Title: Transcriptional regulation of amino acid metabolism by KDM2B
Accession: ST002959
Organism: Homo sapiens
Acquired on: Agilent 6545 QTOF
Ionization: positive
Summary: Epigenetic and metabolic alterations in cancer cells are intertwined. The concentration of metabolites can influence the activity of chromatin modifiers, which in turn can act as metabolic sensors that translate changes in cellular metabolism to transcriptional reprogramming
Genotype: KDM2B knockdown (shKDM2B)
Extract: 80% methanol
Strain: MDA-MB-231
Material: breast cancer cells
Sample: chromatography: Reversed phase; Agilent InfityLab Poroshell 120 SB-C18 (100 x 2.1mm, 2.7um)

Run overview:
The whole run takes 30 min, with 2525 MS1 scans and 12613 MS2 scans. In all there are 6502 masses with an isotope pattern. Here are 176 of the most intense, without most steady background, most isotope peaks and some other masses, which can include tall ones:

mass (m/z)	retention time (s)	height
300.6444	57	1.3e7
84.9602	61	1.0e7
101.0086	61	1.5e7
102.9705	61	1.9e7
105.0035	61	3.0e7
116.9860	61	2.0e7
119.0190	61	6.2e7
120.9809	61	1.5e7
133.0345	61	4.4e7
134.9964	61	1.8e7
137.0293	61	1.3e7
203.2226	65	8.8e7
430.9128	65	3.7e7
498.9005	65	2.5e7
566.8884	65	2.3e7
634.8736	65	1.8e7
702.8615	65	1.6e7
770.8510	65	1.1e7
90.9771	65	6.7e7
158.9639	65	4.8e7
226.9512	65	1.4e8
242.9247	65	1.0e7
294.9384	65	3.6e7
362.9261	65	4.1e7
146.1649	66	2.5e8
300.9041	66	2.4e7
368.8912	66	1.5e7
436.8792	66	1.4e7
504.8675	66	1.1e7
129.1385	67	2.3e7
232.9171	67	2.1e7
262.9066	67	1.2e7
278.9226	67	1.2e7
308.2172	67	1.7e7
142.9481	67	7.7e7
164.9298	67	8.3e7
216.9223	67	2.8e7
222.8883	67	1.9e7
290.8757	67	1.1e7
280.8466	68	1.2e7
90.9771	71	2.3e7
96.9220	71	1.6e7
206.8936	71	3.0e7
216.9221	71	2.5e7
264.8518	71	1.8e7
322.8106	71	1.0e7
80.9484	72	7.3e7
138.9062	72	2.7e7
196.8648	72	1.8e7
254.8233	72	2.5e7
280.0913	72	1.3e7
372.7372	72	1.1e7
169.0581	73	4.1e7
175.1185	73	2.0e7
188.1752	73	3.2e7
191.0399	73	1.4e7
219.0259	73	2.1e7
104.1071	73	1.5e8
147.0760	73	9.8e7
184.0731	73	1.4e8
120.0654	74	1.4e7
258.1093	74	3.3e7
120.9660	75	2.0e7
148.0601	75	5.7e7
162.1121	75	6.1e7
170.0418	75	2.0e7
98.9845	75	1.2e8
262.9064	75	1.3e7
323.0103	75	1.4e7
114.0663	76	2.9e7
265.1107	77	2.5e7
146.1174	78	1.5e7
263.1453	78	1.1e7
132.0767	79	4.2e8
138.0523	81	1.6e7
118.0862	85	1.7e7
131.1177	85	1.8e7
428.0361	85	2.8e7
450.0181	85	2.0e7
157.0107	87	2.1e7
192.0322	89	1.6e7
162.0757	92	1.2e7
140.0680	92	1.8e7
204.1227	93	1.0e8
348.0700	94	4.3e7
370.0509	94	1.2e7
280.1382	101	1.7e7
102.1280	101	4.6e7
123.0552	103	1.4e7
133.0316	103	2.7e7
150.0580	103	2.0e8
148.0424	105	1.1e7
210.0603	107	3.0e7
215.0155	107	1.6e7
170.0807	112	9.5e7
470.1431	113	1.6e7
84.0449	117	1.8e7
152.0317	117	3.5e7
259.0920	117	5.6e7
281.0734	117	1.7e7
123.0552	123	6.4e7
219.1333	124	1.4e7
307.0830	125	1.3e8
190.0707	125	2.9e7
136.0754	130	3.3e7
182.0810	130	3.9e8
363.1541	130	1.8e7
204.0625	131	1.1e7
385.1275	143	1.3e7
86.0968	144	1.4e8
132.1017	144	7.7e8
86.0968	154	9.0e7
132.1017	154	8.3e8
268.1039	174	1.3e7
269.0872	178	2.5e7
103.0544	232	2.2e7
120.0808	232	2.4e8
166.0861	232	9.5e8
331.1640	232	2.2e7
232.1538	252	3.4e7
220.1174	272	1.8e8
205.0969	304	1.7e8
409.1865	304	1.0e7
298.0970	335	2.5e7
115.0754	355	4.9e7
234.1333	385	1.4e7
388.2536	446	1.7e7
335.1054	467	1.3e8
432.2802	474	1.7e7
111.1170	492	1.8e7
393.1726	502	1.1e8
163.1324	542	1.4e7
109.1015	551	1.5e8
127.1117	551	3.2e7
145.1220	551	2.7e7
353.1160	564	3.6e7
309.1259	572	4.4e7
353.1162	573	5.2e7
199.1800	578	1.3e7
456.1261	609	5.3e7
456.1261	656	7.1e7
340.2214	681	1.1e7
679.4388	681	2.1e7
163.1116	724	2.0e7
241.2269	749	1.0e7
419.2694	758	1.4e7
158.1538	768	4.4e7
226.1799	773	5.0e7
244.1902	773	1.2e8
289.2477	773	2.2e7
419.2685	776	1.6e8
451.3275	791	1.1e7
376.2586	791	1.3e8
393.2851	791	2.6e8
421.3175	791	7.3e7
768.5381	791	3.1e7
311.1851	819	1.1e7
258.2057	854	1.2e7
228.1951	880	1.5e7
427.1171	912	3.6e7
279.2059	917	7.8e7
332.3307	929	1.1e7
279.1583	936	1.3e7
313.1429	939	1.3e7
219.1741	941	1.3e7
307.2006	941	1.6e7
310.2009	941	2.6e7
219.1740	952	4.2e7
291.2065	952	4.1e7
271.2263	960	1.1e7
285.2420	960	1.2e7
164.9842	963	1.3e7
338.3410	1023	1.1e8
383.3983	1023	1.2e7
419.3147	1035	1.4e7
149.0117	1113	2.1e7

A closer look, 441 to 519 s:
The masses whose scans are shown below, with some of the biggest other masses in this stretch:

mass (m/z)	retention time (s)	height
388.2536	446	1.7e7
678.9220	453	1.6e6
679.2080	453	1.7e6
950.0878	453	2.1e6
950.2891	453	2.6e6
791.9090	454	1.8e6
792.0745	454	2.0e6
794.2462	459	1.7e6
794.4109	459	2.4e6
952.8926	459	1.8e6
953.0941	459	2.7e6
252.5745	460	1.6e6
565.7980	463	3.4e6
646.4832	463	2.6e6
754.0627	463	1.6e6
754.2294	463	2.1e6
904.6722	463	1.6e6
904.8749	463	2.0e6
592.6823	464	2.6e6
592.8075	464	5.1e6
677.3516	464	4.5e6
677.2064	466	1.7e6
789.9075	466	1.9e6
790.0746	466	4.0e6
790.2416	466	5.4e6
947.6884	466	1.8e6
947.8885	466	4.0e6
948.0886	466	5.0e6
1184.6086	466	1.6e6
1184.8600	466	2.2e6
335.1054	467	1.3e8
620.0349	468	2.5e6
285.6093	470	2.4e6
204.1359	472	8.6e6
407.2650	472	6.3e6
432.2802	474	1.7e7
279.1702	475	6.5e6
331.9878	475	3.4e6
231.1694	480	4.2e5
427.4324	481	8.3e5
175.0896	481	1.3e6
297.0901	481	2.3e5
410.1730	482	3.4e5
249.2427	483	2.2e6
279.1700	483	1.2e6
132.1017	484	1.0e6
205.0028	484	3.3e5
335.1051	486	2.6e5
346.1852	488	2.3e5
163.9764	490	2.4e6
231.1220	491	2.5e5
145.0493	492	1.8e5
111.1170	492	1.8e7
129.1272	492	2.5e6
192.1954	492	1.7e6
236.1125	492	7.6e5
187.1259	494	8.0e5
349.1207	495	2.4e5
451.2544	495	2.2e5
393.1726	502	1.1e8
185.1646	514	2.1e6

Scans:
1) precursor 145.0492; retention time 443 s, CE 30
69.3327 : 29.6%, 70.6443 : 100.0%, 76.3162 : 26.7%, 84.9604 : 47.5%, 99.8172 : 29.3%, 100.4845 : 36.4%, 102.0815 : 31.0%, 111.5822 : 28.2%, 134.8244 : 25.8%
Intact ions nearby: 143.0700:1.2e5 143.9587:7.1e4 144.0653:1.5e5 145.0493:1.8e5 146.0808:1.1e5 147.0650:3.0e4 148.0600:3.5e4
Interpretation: Tentative composition C6H9O4+. May be an in-source fragment. Some main peaks are unassigned, so the spectrum may be mixed.

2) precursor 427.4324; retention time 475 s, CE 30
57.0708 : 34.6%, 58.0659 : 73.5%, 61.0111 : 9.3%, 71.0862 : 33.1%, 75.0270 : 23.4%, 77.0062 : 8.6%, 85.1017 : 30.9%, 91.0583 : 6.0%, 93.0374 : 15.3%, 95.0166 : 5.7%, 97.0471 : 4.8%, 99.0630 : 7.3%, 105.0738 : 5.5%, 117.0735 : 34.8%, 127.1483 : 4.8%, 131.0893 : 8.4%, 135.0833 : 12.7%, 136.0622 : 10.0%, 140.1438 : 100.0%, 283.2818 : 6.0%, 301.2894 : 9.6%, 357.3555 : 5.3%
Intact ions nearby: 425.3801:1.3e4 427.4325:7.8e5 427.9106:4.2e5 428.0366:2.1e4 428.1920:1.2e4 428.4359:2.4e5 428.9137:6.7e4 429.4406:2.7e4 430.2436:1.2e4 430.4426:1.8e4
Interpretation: Low-mass fragments fit 140.1438 C9H18N+, 136.0622 C5H6N5+, 85.1017 C6H13+, 71.0862 C5H11+. No formula scored well. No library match.

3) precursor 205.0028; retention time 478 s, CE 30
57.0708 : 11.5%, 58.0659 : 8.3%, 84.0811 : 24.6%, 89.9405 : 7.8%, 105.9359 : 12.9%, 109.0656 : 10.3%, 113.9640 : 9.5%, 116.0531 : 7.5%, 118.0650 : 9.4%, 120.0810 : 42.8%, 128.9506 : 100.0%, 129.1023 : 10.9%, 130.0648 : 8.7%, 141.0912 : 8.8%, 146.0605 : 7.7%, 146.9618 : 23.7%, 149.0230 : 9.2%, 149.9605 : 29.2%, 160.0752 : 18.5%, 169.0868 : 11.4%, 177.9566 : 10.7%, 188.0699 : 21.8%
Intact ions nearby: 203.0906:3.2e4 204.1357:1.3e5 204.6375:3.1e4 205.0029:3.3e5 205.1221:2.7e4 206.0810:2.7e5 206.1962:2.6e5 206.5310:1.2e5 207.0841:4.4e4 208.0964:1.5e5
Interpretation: Probably not a sample metabolite as such: iron adduct ion, FeC5H11NO4+. Estimated probability 0.96.

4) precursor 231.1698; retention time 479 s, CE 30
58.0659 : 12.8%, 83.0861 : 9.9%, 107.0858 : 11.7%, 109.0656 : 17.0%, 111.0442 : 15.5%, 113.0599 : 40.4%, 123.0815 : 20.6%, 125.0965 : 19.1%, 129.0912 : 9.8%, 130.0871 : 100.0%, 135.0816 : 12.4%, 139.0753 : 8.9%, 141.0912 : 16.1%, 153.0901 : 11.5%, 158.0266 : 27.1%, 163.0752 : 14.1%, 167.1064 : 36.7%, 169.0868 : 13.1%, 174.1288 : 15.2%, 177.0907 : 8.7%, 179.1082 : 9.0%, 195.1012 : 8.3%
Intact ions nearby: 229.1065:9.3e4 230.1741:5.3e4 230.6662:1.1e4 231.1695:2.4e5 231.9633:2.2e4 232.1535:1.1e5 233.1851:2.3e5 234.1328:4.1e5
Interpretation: Low-mass fragments fit 141.0912 C8H13O2+, 130.0871 C6H12NO2+, 129.0912 C7H13O2+, 125.0965 C8H13O+, 113.0599 C6H9O2+, 83.0861 C6H11+. No formula scored well. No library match.

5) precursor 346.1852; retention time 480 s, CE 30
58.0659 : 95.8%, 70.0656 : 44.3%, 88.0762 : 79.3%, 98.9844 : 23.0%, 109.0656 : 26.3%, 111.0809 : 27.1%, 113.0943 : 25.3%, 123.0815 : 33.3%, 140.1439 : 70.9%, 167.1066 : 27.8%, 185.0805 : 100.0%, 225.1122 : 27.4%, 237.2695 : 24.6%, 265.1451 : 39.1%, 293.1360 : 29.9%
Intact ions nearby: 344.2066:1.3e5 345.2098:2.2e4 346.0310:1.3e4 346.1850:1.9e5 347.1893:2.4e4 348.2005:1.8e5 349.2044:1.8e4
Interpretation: Tentative composition C16H28NO7+. Estimated probability 0.53.
Peaks: 265.1451: C15H21O4+; 225.1122: C12H17O4+; 185.0805: C9H13O4+; 167.1066: C10H15O2+; 140.1439: C9H18N+; 123.0815: C8H11O+; 111.0809: C7H11O+; 109.0656: C7H9O+; 88.0762: C4H10NO+; 70.0656: C4H8N+; 58.0659: C3H8N+

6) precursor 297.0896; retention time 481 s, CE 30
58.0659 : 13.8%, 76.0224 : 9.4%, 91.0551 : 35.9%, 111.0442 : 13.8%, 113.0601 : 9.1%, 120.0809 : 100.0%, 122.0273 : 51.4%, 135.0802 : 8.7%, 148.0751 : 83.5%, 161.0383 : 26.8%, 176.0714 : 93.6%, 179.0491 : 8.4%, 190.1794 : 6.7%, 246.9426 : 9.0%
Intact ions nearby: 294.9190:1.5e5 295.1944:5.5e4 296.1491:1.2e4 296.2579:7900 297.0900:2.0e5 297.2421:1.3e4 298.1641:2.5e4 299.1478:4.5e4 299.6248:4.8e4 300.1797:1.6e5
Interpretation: C13H17N2O4S+; most likely C13H16N2O4S as [M+H]+. No structure assigned. Estimated probability 0.99. Class: Carboxylic acids and derivatives.
Chance of each structure for C13H16N2O4S [M+H]+: 0.22 O=C(Cc1ccccc1)NCC(=O)NC(CS)C(=O)O (in silico); 0.78 not listed
Peaks: 179.0491: C5H11N2O3S+; 176.0714: C10H10NO2+; 148.0751: C9H10NO+; 135.0802: C9H11O+; 122.0273: C3H8NO2S+; 120.0809: C8H10N+; 113.0601: C6H9O2+; 111.0442: C6H7O2+; 91.0551: C7H7+; 76.0224: C2H6NS+; 58.0659: C3H8N+

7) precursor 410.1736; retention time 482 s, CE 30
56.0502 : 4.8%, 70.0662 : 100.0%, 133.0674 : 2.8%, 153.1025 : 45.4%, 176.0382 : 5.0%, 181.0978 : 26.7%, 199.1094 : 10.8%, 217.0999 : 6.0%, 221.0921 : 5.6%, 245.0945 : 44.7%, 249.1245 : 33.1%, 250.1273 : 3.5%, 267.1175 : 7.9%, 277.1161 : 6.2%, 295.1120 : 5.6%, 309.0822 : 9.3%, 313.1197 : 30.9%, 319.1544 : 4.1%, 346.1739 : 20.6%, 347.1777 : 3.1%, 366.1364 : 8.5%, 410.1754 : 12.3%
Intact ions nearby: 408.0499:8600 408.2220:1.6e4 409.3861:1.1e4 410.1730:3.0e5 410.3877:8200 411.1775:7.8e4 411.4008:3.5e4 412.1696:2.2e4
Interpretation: C19H28N3O5S+; most likely C19H27N3O5S as [M+H]+. No structure assigned. Estimated probability 0.99. Class: Polypeptides.
Chance of each structure for C19H27N3O5S [M+H]+: 0.22 CS(=O)CCC(NC(=O)C1CCCN1)C(=O)NC(Cc1ccccc1)C(=O)O (in silico); 0.78 not listed
Peaks: 410.1754: C19H28N3O5S+ precursor; 319.1544: C18H23O5+ (loss of CH5N3S); 313.1197: C17H17N2O4+; 295.1120: C14H19N2O3S+; 267.1175: C13H19N2O2S+; 249.1245: C13H17N2O3+; 221.0921: C11H13N2O3+; 181.0978: C9H13N2O2+; 176.0382: C6H10NO3S+; 153.1025: C8H13N2O+; 70.0662: C4H8N+; 56.0502: C3H6N+

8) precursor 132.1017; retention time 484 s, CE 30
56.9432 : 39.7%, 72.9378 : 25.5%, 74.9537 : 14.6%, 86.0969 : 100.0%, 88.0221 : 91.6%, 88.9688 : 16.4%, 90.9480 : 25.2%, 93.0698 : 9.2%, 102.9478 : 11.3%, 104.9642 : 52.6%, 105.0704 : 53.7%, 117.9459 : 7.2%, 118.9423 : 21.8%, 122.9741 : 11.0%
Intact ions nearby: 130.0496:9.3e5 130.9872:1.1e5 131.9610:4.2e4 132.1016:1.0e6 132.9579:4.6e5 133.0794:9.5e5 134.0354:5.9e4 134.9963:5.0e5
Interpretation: [M+H]+ of C6H13NO2; a weak lead is Leucine, CC(C)CC(N)C(=O)O or something close to it. Some main peaks are unassigned, so the spectrum may be mixed.

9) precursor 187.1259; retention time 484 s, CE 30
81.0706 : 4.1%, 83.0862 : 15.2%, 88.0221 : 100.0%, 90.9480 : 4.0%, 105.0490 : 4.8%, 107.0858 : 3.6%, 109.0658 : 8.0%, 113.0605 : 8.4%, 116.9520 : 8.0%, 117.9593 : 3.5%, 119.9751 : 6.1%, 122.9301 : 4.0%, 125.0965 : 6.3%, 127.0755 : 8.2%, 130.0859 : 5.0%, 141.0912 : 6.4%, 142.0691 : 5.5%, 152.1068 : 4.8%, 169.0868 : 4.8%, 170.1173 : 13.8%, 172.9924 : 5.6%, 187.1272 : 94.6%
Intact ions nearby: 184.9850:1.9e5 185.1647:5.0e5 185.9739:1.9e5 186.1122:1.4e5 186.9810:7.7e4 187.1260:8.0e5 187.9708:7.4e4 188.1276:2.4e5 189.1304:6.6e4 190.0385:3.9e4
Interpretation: Low-mass fragments fit 83.0862 C6H11+. No formula scored well. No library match.

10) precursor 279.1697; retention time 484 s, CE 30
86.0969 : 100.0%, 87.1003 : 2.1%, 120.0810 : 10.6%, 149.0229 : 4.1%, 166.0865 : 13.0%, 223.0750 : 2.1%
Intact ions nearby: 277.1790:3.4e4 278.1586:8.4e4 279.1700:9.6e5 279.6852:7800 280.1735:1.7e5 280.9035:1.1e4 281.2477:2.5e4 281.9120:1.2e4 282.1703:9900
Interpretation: [M+H]+ of C15H22N2O3; a weak lead is H-Leu-Phe-OH, CC(C)CC(N)C(=O)NC(Cc1ccccc1)C(=O)O or something close to it. Estimated probability 0.52. Class: Carboxylic acids and derivatives.
Peaks: 166.0865: C9H12NO2+; 149.0229: C8H5O3+; 120.0810: C8H10N+; 86.0969: C5H12N+

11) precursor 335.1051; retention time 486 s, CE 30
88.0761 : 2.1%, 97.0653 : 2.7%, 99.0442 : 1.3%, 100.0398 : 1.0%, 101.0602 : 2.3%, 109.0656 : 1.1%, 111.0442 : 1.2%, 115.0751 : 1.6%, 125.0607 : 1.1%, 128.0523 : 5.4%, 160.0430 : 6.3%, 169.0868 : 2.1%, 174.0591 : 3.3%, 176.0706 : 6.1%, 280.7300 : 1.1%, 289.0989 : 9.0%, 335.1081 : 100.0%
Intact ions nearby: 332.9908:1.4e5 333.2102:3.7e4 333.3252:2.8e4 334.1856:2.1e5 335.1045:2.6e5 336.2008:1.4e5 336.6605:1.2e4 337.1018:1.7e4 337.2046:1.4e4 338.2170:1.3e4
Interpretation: Ion formula C16H19N2O4S+; adduct and structure open. Estimated probability 1.00. Class: Peptidomimetics.
Peaks: 335.1081: C16H19N2O4S+ precursor; 176.0706: C10H10NO2+; 174.0591: C7H12NO2S+; 169.0868: C9H13O3+; 160.0430: C6H10NO2S+; 128.0523: C6H10NS+; 125.0607: C7H9O2+; 115.0751: C6H11O2+; 111.0442: C6H7O2+; 109.0656: C7H9O+; 101.0602: C5H9O2+; 100.0398: C4H6NO2+; 99.0442: C5H7O2+; 97.0653: C6H9O+; 88.0761: C4H10NO+

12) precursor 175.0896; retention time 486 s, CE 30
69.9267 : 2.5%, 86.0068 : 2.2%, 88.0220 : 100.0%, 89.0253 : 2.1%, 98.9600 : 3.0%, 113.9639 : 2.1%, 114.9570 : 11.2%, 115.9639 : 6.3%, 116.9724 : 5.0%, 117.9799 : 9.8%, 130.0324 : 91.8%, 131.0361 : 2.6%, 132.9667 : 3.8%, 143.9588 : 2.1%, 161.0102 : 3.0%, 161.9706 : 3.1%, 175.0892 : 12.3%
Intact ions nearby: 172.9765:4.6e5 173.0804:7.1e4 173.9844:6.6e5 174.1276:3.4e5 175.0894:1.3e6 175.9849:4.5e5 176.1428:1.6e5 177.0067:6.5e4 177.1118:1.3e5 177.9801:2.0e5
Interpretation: C7H15N2OS+; most likely C7H14N2OS as [M+H]+. No structure assigned. Estimated probability 0.89.
Chance of each structure for C7H14N2OS [M+H]+: 0.37 N,N-dimethylmorpholine-4-carbothioamide, CN(C)C(=S)N1CCOCC1; 0.63 not listed
Peaks: 175.0892: C7H15N2OS+ precursor; 130.0324: C5H8NOS+ (loss of C2H7N); 88.0220: C3H6NS+ (loss of C4H9NO)

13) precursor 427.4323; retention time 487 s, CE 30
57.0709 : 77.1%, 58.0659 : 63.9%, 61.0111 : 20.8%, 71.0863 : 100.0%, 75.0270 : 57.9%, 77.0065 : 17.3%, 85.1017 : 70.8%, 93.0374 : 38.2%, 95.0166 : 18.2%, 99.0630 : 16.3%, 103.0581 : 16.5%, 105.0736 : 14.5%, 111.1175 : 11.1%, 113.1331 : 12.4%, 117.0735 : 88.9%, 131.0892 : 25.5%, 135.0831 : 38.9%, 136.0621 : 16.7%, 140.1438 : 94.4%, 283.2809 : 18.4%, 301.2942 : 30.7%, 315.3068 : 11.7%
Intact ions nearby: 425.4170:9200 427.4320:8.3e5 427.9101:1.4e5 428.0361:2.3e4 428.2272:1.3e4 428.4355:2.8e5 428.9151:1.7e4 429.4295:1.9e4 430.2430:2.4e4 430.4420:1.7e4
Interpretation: Low-mass fragments fit 140.1438 C9H18N+, 136.0621 C5H6N5+, 113.1331 C8H17+, 111.1175 C8H15+, 85.1017 C6H13+, 71.0863 C5H11+. No formula scored well. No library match.

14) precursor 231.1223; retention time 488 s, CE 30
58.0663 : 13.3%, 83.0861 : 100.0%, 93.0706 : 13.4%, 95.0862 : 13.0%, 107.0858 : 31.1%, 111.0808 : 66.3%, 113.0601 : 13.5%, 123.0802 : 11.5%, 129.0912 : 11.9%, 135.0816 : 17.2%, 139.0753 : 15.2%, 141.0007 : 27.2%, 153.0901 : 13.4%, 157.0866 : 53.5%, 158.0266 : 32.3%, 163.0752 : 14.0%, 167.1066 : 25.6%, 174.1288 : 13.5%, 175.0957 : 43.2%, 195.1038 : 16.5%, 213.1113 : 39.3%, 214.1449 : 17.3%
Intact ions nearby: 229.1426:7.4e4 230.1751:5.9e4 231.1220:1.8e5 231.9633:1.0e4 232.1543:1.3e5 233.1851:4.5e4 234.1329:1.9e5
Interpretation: Ion formula C11H19O5+; adduct and structure open. May be an in-source fragment. Estimated probability 0.99.
Peaks: 167.1066: C10H15O2+ (loss of CH2O2 + H2O); 163.0752: C10H11O2+; 157.0866: C8H13O3+ (loss of C3H6O2); 139.0753: C8H11O2+ (loss of C3H8O3); 135.0816: C9H11O+; 129.0912: C7H13O2+; 123.0802: C8H11O+; 113.0601: C6H9O2+; 111.0808: C7H11O+; 107.0858: C8H11+; 95.0862: C7H11+; 93.0706: C7H9+; 83.0861: C6H11+

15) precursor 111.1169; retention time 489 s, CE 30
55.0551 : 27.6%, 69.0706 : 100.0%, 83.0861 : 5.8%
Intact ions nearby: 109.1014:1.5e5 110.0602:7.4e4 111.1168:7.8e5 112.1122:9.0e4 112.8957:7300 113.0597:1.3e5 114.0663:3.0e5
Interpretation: Ion formula C8H15+; adduct and structure open. Estimated probability 1.00.
Peaks: 83.0861: C6H11+ (loss of C2H4); 69.0706: C5H9+ (loss of C3H6); 55.0551: C4H7+ (loss of C4H8)

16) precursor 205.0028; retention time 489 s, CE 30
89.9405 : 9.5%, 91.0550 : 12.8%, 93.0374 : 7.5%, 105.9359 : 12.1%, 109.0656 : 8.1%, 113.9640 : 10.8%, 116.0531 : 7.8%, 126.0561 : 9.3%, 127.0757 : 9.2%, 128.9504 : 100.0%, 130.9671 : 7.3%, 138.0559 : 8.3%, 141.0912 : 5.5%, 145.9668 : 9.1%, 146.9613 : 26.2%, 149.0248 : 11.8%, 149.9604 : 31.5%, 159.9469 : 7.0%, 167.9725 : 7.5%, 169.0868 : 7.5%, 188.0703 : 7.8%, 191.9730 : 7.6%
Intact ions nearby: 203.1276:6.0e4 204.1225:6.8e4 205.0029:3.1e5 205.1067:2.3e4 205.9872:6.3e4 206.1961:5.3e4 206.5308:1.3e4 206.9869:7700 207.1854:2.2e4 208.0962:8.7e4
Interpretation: Reads as inorganic or metal-containing ion. Estimated probability 0.80.

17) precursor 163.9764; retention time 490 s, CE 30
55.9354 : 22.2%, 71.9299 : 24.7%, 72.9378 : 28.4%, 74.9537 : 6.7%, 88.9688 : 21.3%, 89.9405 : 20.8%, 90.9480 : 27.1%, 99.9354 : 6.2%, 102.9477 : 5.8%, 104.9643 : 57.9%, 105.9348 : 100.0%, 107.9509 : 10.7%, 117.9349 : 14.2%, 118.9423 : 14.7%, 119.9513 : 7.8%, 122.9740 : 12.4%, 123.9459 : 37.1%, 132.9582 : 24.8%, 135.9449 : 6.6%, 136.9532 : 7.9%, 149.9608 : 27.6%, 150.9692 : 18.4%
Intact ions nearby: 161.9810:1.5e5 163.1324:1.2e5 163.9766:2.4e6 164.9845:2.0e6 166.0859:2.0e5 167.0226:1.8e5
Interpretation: Reads as inorganic or metal-containing ion. Estimated probability 0.80.

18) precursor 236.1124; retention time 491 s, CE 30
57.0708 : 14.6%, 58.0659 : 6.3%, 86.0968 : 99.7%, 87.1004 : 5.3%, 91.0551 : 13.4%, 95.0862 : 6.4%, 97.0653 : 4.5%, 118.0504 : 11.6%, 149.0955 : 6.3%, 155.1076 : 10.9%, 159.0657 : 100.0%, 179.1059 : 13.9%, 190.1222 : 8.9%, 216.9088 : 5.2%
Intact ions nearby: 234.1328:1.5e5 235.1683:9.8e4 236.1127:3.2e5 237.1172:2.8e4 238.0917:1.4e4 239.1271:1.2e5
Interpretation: Ion formula C9H18NO6+; adduct and structure open. Estimated probability 1.00.
Peaks: 159.0657: C7H11O4+ (loss of C2H7NO2); 97.0653: C6H9O+; 95.0862: C7H11+; 91.0551: C7H7+; 57.0708: C4H9+

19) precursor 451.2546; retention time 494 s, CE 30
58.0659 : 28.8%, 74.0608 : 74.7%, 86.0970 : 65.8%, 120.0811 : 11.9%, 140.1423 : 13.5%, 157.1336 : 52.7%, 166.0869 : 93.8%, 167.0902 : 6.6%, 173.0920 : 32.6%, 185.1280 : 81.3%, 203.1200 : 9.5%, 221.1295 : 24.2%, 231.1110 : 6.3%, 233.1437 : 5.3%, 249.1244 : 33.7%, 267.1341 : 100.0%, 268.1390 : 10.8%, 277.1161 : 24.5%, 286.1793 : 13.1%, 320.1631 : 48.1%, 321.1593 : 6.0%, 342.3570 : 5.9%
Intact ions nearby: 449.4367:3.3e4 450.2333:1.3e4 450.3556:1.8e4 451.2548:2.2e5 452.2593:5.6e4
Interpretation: C22H35N4O6+; most likely C22H34N4O6 as [M+H]+. No structure assigned. Estimated probability 1.00.
Peaks: 277.1161: C9H17N4O6+; 267.1341: C13H19N2O4+; 249.1244: C13H17N2O3+; 221.1295: C12H17N2O2+; 173.0920: C7H13N2O3+; 166.0869: C9H12NO2+; 157.1336: C8H17N2O+; 120.0811: C8H10N+; 86.0970: C5H12N+; 74.0608: C3H8NO+; 58.0659: C3H8N+

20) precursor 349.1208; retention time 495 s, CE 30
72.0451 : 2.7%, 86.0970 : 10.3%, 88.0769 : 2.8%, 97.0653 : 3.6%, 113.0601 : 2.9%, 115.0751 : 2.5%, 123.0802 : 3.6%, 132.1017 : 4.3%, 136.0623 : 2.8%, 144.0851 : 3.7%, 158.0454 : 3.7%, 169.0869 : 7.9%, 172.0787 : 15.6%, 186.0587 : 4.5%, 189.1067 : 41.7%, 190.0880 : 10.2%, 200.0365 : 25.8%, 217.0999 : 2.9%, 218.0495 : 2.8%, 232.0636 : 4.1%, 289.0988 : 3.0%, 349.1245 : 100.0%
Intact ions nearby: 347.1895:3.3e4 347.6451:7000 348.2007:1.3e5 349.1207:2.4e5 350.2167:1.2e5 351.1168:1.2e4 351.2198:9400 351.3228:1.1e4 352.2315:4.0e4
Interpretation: Tentative composition C17H21N2O4S+.

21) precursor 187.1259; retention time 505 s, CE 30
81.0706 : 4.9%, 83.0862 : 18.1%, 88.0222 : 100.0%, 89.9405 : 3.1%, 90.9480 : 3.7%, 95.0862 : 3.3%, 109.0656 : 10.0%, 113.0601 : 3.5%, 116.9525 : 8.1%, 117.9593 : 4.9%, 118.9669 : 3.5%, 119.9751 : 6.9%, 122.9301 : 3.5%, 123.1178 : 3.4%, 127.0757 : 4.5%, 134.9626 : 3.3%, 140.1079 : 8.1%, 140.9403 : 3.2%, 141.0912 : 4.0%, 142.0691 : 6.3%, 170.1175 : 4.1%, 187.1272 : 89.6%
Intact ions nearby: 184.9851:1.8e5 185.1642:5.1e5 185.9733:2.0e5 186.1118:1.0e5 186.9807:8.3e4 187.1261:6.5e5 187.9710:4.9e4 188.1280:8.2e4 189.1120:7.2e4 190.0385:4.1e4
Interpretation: [M+H]+ of C9H18N2S; best candidate, uncertain: 3-cyclohexyl-1,1-dimethylthiourea, CN(C)C(=S)NC1CCCCC1. A better scan would help confirm this. Estimated probability 0.57.
Chance of each structure for C9H18N2S [M+H]+: 0.57 3-cyclohexyl-1,1-dimethylthiourea, CN(C)C(=S)NC1CCCCC1; 0.43 not listed
Peaks: 187.1272: C9H19N2S+ precursor; 142.0691: C7H12NS+ (loss of C2H7N); 88.0222: C3H6NS+ (loss of C6H13N); 83.0862: C6H11+; 81.0706: C6H9+

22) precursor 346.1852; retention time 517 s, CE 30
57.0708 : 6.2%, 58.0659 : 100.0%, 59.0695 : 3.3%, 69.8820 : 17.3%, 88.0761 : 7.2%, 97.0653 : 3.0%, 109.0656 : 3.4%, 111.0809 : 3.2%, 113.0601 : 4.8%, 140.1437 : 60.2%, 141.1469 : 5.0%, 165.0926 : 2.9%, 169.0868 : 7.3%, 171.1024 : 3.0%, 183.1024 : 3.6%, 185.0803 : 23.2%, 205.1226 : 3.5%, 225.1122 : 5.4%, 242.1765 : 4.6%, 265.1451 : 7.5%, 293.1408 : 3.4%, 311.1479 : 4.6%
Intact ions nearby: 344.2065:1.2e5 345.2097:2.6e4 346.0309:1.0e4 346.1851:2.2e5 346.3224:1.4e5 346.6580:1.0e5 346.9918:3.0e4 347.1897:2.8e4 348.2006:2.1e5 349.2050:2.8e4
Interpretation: Ion formula C16H28NO7+; adduct and structure open. Estimated probability 0.96.
Peaks: 265.1451: C15H21O4+; 242.1765: C13H24NO3+; 225.1122: C12H17O4+; 169.0868: C9H13O3+; 113.0601: C6H9O2+; 57.0708: C4H9+

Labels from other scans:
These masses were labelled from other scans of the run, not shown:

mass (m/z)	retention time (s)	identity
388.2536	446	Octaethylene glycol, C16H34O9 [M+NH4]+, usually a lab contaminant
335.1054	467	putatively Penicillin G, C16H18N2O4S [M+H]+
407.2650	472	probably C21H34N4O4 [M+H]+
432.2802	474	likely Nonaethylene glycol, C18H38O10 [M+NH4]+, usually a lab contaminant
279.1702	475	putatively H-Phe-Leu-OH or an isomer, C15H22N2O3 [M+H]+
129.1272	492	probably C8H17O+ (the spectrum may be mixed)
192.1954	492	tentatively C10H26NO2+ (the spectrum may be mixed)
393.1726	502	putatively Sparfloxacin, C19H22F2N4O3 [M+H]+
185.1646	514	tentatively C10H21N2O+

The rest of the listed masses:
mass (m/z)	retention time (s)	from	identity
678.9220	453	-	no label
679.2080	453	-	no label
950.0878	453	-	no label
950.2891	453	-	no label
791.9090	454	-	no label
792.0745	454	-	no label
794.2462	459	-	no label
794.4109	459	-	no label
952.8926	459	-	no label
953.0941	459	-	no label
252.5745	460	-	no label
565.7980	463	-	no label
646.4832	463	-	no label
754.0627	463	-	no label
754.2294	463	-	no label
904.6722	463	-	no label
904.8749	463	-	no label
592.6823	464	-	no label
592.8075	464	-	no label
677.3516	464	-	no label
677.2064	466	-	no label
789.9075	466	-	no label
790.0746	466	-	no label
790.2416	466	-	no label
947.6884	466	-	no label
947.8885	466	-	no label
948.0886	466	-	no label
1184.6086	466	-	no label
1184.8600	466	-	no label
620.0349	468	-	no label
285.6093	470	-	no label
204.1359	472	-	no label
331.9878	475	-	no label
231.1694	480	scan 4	no label
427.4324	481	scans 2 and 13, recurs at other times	no label (perhaps background, or a peak's tail)
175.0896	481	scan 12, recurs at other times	probably C7H14N2OS [M+H]+ (perhaps background, or a peak's tail)
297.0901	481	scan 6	probably C13H16N2O4S [M+H]+
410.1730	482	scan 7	probably C19H27N3O5S [M+H]+
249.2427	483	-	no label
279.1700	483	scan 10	tentatively H-Leu-Phe-OH or an isomer, C15H22N2O3 [M+H]+
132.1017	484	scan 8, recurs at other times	tentatively Leucine or an isomer, C6H13NO2 [M+H]+ (the spectrum may be mixed) (perhaps background, or a peak's tail)
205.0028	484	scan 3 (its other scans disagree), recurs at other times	probably an iron adduct ion (perhaps background, or a peak's tail)
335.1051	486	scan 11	C16H19N2O4S+
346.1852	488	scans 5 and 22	tentatively C16H28NO7+
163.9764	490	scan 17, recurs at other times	probably an inorganic or metal-containing ion (perhaps background, or a peak's tail)
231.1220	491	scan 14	C11H19O5+
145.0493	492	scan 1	tentatively C6H9O4+ (the spectrum may be mixed)
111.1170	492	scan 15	C8H15+
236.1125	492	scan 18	C9H18NO6+
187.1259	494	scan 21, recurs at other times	tentatively 3-cyclohexyl-1,1-dimethylthiourea, C9H18N2S [M+H]+ (perhaps background, or a peak's tail)
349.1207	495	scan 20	tentatively C17H21N2O4S+
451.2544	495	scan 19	probably C22H34N4O6 [M+H]+